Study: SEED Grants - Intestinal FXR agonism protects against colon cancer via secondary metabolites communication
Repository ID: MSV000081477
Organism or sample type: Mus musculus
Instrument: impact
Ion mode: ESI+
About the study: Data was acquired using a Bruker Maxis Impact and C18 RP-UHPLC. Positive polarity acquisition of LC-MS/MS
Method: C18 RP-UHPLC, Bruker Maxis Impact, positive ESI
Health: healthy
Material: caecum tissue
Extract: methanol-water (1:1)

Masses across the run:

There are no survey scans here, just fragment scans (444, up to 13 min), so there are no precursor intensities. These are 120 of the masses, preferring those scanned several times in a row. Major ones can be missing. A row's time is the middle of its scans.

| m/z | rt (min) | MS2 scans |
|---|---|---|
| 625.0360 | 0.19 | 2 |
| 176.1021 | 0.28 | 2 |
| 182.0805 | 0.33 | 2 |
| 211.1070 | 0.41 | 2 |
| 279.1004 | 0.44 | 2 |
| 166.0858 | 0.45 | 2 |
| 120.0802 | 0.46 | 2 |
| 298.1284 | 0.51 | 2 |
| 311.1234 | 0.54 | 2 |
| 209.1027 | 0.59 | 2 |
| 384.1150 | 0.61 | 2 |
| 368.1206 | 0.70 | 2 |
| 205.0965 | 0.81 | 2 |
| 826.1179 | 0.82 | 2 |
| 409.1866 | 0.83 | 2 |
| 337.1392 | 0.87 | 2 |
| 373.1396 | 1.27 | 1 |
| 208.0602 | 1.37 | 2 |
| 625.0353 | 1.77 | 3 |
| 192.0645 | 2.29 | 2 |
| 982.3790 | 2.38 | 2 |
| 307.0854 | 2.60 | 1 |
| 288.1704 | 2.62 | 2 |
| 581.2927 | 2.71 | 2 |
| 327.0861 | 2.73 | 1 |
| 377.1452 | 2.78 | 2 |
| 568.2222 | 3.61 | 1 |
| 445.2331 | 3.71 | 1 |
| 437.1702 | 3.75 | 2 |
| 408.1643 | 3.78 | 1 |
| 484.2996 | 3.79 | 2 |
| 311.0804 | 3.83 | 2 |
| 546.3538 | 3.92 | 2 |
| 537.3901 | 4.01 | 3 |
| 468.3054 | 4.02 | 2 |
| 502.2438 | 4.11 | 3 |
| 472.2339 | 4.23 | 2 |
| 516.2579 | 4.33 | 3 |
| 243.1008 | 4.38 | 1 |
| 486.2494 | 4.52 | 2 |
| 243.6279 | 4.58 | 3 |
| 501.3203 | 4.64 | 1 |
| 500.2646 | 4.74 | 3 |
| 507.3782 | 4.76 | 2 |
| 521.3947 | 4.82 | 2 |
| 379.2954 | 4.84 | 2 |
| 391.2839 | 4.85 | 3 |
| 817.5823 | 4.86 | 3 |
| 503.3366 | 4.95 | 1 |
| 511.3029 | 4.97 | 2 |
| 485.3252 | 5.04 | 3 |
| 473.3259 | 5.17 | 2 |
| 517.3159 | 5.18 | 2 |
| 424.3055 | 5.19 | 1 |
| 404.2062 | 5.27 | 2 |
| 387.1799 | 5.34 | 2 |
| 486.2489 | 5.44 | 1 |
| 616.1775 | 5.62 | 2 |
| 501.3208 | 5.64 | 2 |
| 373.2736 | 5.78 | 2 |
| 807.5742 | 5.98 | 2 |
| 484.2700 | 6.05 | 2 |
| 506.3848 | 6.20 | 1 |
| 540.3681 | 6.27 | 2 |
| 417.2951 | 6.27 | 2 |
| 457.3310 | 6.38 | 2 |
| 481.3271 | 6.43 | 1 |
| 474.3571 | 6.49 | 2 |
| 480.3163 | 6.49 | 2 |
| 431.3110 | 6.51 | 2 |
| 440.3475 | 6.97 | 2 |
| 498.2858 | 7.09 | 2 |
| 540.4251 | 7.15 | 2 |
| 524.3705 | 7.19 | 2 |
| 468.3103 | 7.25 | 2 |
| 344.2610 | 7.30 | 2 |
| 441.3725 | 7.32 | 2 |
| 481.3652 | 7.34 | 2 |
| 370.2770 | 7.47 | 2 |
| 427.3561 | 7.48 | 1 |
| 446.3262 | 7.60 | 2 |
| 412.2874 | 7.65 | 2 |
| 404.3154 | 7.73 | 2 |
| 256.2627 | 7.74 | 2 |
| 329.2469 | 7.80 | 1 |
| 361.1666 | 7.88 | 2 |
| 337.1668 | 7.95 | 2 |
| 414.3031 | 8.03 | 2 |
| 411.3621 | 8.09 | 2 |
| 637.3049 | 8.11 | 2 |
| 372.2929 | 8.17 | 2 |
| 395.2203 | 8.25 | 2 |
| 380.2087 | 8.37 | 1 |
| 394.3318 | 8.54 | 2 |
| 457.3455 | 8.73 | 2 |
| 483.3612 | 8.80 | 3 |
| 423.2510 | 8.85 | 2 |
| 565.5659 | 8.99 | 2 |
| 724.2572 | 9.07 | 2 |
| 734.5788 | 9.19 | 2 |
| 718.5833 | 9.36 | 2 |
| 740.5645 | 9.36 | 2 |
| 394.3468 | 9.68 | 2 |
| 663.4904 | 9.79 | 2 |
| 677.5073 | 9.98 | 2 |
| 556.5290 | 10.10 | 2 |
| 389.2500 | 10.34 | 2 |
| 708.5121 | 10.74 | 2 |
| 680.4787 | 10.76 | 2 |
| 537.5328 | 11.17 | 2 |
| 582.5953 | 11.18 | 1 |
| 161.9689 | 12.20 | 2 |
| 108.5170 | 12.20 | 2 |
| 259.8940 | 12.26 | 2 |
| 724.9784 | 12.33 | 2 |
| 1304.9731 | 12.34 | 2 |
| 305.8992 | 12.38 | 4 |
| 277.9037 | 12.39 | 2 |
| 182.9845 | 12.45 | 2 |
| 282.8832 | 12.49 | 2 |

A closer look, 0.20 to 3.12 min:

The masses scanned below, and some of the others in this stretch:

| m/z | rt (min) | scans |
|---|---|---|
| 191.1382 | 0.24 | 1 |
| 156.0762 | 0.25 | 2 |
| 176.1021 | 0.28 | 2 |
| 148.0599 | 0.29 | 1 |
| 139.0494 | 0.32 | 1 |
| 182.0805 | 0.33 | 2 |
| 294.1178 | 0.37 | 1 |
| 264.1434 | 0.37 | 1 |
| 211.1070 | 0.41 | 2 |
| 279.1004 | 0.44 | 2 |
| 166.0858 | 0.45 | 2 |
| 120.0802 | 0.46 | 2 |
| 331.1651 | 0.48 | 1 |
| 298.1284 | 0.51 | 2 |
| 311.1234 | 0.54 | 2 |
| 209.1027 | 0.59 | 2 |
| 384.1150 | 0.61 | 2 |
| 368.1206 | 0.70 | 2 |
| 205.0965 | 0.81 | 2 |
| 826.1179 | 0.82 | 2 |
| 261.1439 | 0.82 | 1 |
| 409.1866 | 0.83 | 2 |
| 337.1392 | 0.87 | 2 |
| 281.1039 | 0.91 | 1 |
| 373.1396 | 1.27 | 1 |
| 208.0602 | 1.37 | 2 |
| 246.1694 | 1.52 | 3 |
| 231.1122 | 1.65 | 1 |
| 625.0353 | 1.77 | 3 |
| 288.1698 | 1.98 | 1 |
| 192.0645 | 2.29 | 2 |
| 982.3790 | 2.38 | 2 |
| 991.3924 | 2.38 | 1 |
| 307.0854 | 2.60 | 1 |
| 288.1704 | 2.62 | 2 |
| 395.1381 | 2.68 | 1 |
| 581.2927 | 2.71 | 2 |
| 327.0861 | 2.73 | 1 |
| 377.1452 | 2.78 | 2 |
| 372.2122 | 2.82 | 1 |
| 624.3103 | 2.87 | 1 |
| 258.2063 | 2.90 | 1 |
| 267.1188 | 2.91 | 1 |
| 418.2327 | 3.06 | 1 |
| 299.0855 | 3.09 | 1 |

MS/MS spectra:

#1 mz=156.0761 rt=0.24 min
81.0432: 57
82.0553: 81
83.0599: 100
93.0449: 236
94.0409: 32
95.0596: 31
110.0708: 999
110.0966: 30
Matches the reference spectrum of histidine. Formula C6H9N3O2, ion [M+H]+, structure NC(Cc1cnc[nH]1)C(=O)O. Stereochemistry is not determined. (Organic acids and derivatives > Carboxylic acids and derivatives).
Fragment ions:
  110.0708: C5H8N3+ histidine immonium
  95.0596: C5H7N2+
  93.0449: C5H5N2+
  83.0599: C4H7N2+ (piece *Cc1cnc[nH]1)

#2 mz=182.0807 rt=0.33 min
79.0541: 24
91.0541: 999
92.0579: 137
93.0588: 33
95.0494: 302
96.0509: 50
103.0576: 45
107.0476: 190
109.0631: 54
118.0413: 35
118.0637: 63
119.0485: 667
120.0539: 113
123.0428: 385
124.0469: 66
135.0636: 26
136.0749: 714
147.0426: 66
C9H11NO3, [M+H]+: Tyrosine or an isomer (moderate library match). NC(Cc1ccc(O)cc1)C(=O)O Alternative with the same formula: 3-Hydroxyphenylalanine (NC(Cc1cccc(O)c1)C(=O)O). (Organic acids and derivatives / Carboxylic acids and derivatives).
Fragment ions:
  147.0426: C9H7O2+
  136.0749: C8H10NO+
  123.0428: C7H7O2+
  119.0485: C8H7O+
  118.0637: C8H8N+
  95.0494: C6H7O+
  91.0541: C7H7+

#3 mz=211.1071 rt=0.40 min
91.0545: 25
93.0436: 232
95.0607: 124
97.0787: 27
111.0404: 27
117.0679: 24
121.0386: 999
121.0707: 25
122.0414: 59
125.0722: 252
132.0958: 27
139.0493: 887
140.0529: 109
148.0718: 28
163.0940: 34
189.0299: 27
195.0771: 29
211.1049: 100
Ion C10H15N2O3+, likely [M+H]+ of C10H14N2O3; structure open. Estimated probability 0.97.
Chance of each structure for C10H14N2O3 [M+H]+:
  COCCCOC(=O)C=Cc1cnc[nH]1 (in silico): 0.12
  CC(O)C(C)OC(=O)C=Cc1cnc[nH]1 (in silico): 0.03
  none of these: 0.85
Fragment ions:
  211.1049: C10H15N2O3+ (precursor)
  139.0493: C6H7N2O2+
  121.0386: C6H5N2O+
  95.0607: C5H7N2+
  93.0436: C5H5N2+

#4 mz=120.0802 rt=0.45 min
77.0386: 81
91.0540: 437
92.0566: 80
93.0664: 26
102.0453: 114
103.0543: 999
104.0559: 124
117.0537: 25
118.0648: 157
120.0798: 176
Composition C8H10N+; not identified further. Estimated probability 1.00.
Fragment ions:
  120.0798: C8H10N+ (precursor)
  103.0543: C8H7+
  102.0453: C8H6+•
  91.0540: C7H7+
  77.0386: C6H5+

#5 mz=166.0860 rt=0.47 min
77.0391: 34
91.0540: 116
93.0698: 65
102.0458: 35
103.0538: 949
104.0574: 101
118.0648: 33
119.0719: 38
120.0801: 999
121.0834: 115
C9H11NO2, seen as [M+H]+. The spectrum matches Phenylalanine, NC(Cc1ccccc1)C(=O)O (MSI level 2). Belongs to Carboxylic acids and derivatives.
Fragment ions:
  120.0801: C8H10N+ phenylalanine immonium
  103.0538: C8H7+
  93.0698: C7H9+ (piece *Cc1ccccc1)
  91.0540: C7H7+ benzyl/tropylium

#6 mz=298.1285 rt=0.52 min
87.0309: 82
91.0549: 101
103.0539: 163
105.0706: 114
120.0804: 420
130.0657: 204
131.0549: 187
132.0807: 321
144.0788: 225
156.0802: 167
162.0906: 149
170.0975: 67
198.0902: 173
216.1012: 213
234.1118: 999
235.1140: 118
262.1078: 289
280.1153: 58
Ion C14H20NO6+, likely [M+H]+ of C14H19NO6; structure open. Estimated probability 0.99. Likely class: Carboxylic acids and derivatives.
Chance of each structure for C14H19NO6 [M+H]+:
  O=C(O)C(Cc1ccccc1)NCC1(O)OCC(O)C1O: 0.28
  O=CC(NC(Cc1ccccc1)C(=O)O)C(O)C(O)CO (in silico): 0.05
  O=C(O)C(Cc1ccccc1)N=CC(O)C(O)C(O)CO (in silico): 0.03
  none of these: 0.64
Fragment ions:
  280.1153: C14H18NO5+
  234.1118: C13H16NO3+
  216.1012: C13H14NO2+
  198.0902: C13H12NO+
  162.0906: C10H12NO+
  156.0802: C11H10N+
  132.0807: C9H10N+
  120.0804: C8H10N+
  103.0539: C8H7+

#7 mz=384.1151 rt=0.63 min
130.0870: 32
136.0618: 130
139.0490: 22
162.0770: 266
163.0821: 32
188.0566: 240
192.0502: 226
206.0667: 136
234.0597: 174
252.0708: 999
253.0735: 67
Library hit: S-N6-succinyladenosine; C14H17N5O8; [M+H]+; O=C(O)CC(Nc1ncnc2c1ncn2C1OC(CO)C(O)C1O)C(=O)O. No standard was run, so an isomer is possible. Class: Purine nucleosides.
Fragment ions:
  234.0597: C8H12NO7+
  206.0667: C8H8N5O2+
  188.0566: C8H6N5O+
  162.0770: C7H8N5+
  136.0618: C5H6N5+ protonated adenine

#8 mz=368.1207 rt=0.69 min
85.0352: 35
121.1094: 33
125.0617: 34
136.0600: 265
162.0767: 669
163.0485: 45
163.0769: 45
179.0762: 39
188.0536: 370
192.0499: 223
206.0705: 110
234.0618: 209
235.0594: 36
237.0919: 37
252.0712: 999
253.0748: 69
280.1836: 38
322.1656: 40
Ion C14H18N5O7+, likely [M+H]+ of C14H17N5O7; structure open. Estimated probability 0.95. Likely class: Purine nucleosides.
Chance of each structure for C14H17N5O7 [M+H]+:
  O=C(O)CC(Nc1ncnc2c1ncn2C1CC(O)C(CO)O1)C(=O)O (in silico): 0.21
  none of these: 0.79
Fragment ions:
  252.0712: C9H10N5O4+
  234.0618: C9H8N5O3+
  206.0705: C13H8N3+
  188.0536: C7H10NO5+
  162.0767: C7H8N5+
  136.0600: C4H10NO4+

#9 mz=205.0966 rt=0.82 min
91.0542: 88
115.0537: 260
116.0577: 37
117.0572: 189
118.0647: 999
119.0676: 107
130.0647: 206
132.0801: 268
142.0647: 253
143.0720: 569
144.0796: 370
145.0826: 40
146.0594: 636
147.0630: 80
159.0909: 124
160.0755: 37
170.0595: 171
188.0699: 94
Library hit: Tryptophan; C11H12N2O2; [M+H]+; NC(Cc1c[nH]c2ccccc12)C(=O)O. Belongs to Indoles and derivatives.
Fragment ions:
  188.0699: C11H10NO2+
  170.0595: C11H8NO+
  159.0909: C10H11N2+ tryptophan immonium
  146.0594: C9H8NO+
  144.0796: C10H10N+
  143.0720: C10H9N+•
  142.0647: C10H8N+
  132.0801: C9H10N+ (piece *Cc1c[nH]c2ccccc12)
  130.0647: C9H8N+ indolylmethyl (quinolinium)
  118.0647: C8H8N+ (piece *c1c[nH]c2ccccc12)
  117.0572: C8H7N+•
  115.0537: C9H7+
  91.0542: C7H7+

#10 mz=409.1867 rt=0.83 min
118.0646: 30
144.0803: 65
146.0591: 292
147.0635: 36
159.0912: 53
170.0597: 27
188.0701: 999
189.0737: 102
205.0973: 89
Composition C22H25N4O4+; not identified further. Estimated probability 0.99. Likely class: Indoles and derivatives.
Fragment ions:
  205.0973: C11H13N2O2+
  188.0701: C11H10NO2+
  159.0912: C10H11N2+
  146.0591: C9H8NO+
  144.0803: C10H10N+

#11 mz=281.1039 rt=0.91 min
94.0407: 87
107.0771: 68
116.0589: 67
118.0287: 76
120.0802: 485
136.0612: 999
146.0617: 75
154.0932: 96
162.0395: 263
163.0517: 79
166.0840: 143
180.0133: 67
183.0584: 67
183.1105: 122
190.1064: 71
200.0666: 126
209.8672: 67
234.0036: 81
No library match. No formula scored well. Small ions: 120.0802 C8H10N+. Commonly read as 120.0802 (phenylalanine immonium), though other structures fit.

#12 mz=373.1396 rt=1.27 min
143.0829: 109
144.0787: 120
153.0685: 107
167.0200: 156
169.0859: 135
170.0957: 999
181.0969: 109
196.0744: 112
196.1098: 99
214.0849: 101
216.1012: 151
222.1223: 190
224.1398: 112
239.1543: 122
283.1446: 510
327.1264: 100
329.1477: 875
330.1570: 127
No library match. No formula scored well. Precursor loses CO2 to 329.1477. Small ions: 170.0957 C12H12N+, 169.0859 C9H13O3+.

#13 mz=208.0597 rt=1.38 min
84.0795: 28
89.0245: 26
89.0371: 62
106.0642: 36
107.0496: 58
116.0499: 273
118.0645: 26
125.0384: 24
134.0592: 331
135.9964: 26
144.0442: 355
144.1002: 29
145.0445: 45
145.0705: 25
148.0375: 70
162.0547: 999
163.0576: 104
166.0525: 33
Composition C10H10NO4+; not identified further. This ion alone may not settle the call. Estimated probability 0.96.
Fragment ions:
  162.0547: C9H8NO2+
  144.0442: C9H6NO+
  134.0592: C8H8NO+
  116.0499: C8H6N+
  107.0496: C7H7O+

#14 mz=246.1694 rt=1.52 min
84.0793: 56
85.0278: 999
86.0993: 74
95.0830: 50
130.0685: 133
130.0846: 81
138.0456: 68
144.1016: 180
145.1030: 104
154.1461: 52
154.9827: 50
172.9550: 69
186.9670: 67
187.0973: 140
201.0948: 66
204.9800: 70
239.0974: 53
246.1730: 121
Composition C12H24NO4+; not identified further. Estimated probability 0.99.
Fragment ions:
  144.1016: C7H14NO2+
  85.0278: C4H5O2+

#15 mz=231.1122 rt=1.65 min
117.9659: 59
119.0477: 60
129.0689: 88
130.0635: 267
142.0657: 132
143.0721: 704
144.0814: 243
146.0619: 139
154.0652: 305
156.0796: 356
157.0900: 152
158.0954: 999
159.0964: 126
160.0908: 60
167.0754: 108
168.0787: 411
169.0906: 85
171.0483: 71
[M+H]+ of C13H14N2O2, probably Tetrahydroharman-3-carboxylic acid, CC1NC(C(=O)O)Cc2c1[nH]c1ccccc21. Estimated probability 0.80. Likely class: Harmala alkaloids. This scan alone may not settle the call.
Chance of each structure for C13H14N2O2 [M+H]+:
  Tetrahydroharman-3-carboxylic acid, CC1NC(C(=O)O)Cc2c1[nH]c1ccccc21: 0.80
  none of these: 0.20
Fragment ions:
  158.0954: C11H12N+
  156.0796: C11H10N+
  154.0652: C11H8N+
  143.0721: C10H9N+•
  129.0689: C10H9+
  119.0477: C8H7O+

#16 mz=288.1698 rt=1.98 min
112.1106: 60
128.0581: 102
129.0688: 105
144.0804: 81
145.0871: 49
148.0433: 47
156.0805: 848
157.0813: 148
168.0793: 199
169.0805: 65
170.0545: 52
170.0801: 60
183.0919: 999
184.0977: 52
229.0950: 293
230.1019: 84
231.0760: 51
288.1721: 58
Ion C16H22N3O2+, likely [M+H]+ of C16H21N3O2; structure open. This scan alone may not settle the call. Estimated probability 0.80.
Fragment ions:
  288.1721: C16H22N3O2+ (precursor)
  229.0950: C13H13N2O2+
  183.0919: C12H11N2+
  168.0793: C12H10N+
  156.0805: C11H10N+
  144.0804: C10H10N+
  129.0688: C10H9+

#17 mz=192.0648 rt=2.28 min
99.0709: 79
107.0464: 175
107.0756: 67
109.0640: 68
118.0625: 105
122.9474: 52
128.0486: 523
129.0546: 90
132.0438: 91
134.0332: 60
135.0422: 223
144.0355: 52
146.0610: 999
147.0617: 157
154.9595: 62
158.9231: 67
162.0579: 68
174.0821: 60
Composition C10H10NO3+; not identified further. This scan alone may not settle the call.

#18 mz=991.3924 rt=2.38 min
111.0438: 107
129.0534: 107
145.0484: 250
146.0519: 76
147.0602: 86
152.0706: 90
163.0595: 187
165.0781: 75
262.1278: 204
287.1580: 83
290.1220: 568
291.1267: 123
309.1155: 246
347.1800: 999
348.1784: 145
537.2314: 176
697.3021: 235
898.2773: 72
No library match. No formula scored well. Small ions: 152.0706 C8H10NO2+, 111.0438 C6H7O2+.

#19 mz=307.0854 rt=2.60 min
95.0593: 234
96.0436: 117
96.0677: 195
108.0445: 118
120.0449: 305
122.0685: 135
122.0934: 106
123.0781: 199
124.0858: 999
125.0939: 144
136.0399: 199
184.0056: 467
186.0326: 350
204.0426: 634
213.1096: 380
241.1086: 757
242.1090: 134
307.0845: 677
Tentatively Cc1cc(C)nc(NS(=O)(=O)c2ccc(NC=O)cc2)n1 (C13H14N4O3S, [M+H]+). Estimated probability 0.69. Likely class: Benzene and substituted derivatives.
Chance of each structure for C13H14N4O3S [M+H]+:
  Cc1cc(C)nc(NS(=O)(=O)c2ccc(NC=O)cc2)n1: 0.69
  none of these: 0.31
Fragment ions:
  307.0845: C13H15N4O3S+ (precursor)
  241.1086: C13H13N4O+
  204.0426: C6H10N3O3S+
  186.0326: C6H8N3O2S+
  184.0056: C7H6NO3S+
  124.0858: C6H10N3+
  123.0781: C6H9N3+•
  108.0445: C6H6NO+
  96.0436: C5H6NO+
  95.0593: C5H7N2+

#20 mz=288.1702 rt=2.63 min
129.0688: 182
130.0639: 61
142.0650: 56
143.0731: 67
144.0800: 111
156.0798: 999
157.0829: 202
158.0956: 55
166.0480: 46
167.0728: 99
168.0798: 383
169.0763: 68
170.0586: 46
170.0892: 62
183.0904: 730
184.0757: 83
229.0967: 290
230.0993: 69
Ion formula probably C16H22N3O2+. Estimated probability 0.62.
Fragment ions:
  229.0967: C13H13N2O2+
  184.0757: C12H10NO+
  183.0904: C12H11N2+
  170.0586: C11H8NO+
  169.0763: C11H9N2+
  168.0798: C12H10N+
  158.0956: C11H12N+
  156.0798: C11H10N+
  144.0800: C10H10N+
  142.0650: C10H8N+
  130.0639: C9H8N+
  129.0688: C10H9+

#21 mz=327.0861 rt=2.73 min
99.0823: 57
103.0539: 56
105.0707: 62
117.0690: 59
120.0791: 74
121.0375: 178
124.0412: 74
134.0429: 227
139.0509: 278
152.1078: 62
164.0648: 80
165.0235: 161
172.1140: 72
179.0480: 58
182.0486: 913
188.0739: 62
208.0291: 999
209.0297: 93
[M+H]+ of C11H14N6O4S, probably CSc1nc(NC(=O)NC(C(=O)O)C(C)O)c2[nH]cnc2n1. Estimated probability 0.70. Likely class: Carboxylic acids and derivatives.
Chance of each structure for C11H14N6O4S [M+H]+:
  CSc1nc(NC(=O)NC(C(=O)O)C(C)O)c2[nH]cnc2n1: 0.70
  none of these: 0.30
Fragment ions:
  208.0291: C9H8N2O2S+•
  188.0739: C8H14NO2S+
  182.0486: C6H8N5S+ (piece *Nc1nc(SC)nc2nc[nH]c12)
  179.0480: C5H11N2O3S+
  165.0235: C8H7NOS+•
  124.0412: C3H10NO2S+

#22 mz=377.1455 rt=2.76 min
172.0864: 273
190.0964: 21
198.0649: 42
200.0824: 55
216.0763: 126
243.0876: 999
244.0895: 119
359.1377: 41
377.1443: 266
Riboflavin, C17H20N4O6, [M+H]+, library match (level 2). SMILES Cc1cc2nc3c(=O)[nH]c(=O)nc-3n(CC(O)C(O)C(O)CO)c2cc1C. Compound class: Pteridines and derivatives.
Fragment ions:
  377.1443: C17H21N4O6+ (precursor)
  243.0876: C12H11N4O2+ (piece *n1c2nc(=O)[nH]c(=O)c-2nc2cc(C)c(C)cc21)
  198.0649: C11H8N3O+
  172.0864: C10H10N3+

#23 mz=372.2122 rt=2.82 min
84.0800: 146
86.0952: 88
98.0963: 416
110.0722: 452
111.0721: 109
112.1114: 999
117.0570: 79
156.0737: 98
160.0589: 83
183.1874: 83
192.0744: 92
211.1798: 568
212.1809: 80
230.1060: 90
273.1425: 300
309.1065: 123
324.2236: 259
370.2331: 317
Ion formula probably C17H30N3O6+. This ion alone may not settle the call. Estimated probability 0.57.
Fragment ions:
  273.1425: C12H21N2O5+
  211.1798: C12H23N2O+
  160.0589: C6H10NO4+
  112.1114: C7H14N+
  98.0963: C6H12N+
  86.0952: C5H12N+
  84.0800: C5H10N+

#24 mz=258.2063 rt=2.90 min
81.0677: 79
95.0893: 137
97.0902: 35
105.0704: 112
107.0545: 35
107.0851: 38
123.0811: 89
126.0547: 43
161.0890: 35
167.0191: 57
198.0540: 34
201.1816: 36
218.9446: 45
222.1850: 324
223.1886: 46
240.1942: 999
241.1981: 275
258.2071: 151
Ion C14H28NO3+, likely [M+H]+ of C14H27NO3; structure open. This scan alone may not settle the call. Estimated probability 0.73.
Fragment ions:
  258.2071: C14H28NO3+ (precursor)
  240.1942: C14H26NO2+
  222.1850: C14H24NO+
  126.0547: C6H8NO2+
  105.0704: C8H9+

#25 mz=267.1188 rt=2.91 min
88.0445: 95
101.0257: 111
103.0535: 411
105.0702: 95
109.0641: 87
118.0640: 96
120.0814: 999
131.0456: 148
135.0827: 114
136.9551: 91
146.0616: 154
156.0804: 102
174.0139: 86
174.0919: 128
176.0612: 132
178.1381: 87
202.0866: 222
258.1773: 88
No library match. No formula scored well. Small ions: 118.0640 C8H8N+, 105.0702 C8H9+, 103.0535 C8H7+.

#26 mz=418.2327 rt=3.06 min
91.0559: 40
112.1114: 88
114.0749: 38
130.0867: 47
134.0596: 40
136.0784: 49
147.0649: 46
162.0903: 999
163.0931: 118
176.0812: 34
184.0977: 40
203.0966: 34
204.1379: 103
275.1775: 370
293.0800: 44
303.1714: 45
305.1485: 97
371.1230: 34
Ion C22H32N3O5+, likely [M+H]+ of C22H31N3O5; structure open. Estimated probability 0.77. Likely class: Carboxylic acids and derivatives.
Fragment ions:
  305.1485: C16H21N2O4+
  275.1775: C21H23+
  204.1379: C13H18NO+
  162.0903: C10H12NO+
  147.0649: C6H11O4+
  130.0867: C6H12NO2+
  112.1114: C7H14N+

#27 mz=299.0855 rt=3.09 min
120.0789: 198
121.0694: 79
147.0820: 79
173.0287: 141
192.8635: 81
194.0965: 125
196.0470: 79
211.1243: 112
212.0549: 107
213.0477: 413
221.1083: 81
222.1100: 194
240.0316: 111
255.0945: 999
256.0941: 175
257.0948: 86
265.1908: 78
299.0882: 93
Ion formula probably C16H15N2O2S+. This scan alone may not settle the call. Estimated probability 0.70.
Fragment ions:
  255.0945: C15H15N2S+
  213.0477: C12H9N2S+
  194.0965: C14H12N+
  173.0287: C10H7NS+•

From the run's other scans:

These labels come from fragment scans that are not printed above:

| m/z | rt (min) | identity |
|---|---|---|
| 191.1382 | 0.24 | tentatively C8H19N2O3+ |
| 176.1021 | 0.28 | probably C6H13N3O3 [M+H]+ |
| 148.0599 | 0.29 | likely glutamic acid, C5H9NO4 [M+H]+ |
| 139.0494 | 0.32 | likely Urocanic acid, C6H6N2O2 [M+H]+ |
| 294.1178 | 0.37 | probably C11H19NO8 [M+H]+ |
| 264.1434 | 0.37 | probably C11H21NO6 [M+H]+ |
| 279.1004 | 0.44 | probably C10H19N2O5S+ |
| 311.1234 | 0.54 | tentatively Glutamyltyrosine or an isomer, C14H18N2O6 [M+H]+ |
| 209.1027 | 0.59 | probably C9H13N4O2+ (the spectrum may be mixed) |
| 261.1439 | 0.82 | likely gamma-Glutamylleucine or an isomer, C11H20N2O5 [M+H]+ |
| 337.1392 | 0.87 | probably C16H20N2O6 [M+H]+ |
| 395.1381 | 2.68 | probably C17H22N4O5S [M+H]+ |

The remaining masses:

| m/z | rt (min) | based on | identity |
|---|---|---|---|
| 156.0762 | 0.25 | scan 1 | putatively histidine, C6H9N3O2 [M+H]+ |
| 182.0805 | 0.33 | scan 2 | tentatively Tyrosine or an isomer, C9H11NO3 [M+H]+ |
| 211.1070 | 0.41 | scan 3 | probably C10H14N2O3 [M+H]+ |
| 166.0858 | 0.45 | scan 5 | putatively Phenylalanine, C9H11NO2 [M+H]+ |
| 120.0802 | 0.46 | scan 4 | C8H10N+ |
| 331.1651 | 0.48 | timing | probably [2M+H]+ of the molecule that gives 166.0858 (putatively Phenylalanine) |
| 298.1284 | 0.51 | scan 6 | probably C14H19NO6 [M+H]+ |
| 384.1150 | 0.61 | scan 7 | putatively S-N6-succinyladenosine, C14H17N5O8 [M+H]+ |
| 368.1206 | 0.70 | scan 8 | probably C14H17N5O7 [M+H]+ |
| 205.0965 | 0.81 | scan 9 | putatively Tryptophan, C11H12N2O2 [M+H]+ |
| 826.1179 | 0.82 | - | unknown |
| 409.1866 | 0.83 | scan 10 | C22H25N4O4+ |
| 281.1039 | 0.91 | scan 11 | unknown |
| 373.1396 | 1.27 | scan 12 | unknown |
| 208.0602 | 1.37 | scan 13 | probably C10H10NO4+ |
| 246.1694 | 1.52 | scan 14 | C12H24NO4+ |
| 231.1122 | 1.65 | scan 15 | likely Tetrahydroharman-3-carboxylic acid, C13H14N2O2 [M+H]+ |
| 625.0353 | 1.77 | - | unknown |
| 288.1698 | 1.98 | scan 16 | probably C16H21N3O2 [M+H]+ |
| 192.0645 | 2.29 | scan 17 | probably C10H10NO3+ |
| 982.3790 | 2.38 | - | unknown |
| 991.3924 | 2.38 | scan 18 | unknown |
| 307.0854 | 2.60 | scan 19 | tentatively Cc1cc(C)nc(NS(=O)(=O)c2ccc(NC=O)cc2)n1, C13H14N4O3S [M+H]+ |
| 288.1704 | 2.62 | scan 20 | tentatively C16H22N3O2+ |
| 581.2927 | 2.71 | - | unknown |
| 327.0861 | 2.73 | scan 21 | likely CSc1nc(NC(=O)NC(C(=O)O)C(C)O)c2[nH]cnc2n1, C11H14N6O4S [M+H]+ |
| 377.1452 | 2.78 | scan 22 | putatively Riboflavin, C17H20N4O6 [M+H]+ |
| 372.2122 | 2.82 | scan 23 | tentatively C17H30N3O6+ |
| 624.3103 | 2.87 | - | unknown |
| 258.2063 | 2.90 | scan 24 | probably C14H27NO3 [M+H]+ |
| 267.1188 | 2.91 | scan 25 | unknown |
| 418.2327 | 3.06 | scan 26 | probably C22H31N3O5 [M+H]+ |
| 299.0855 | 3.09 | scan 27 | tentatively C16H15N2O2S+ |

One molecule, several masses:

- At 0.45 min, 2 masses probably come from one molecule, putatively Phenylalanine (C9H11NO2): 166.0858 [M+H]+ and 331.1651 [2M+H]+.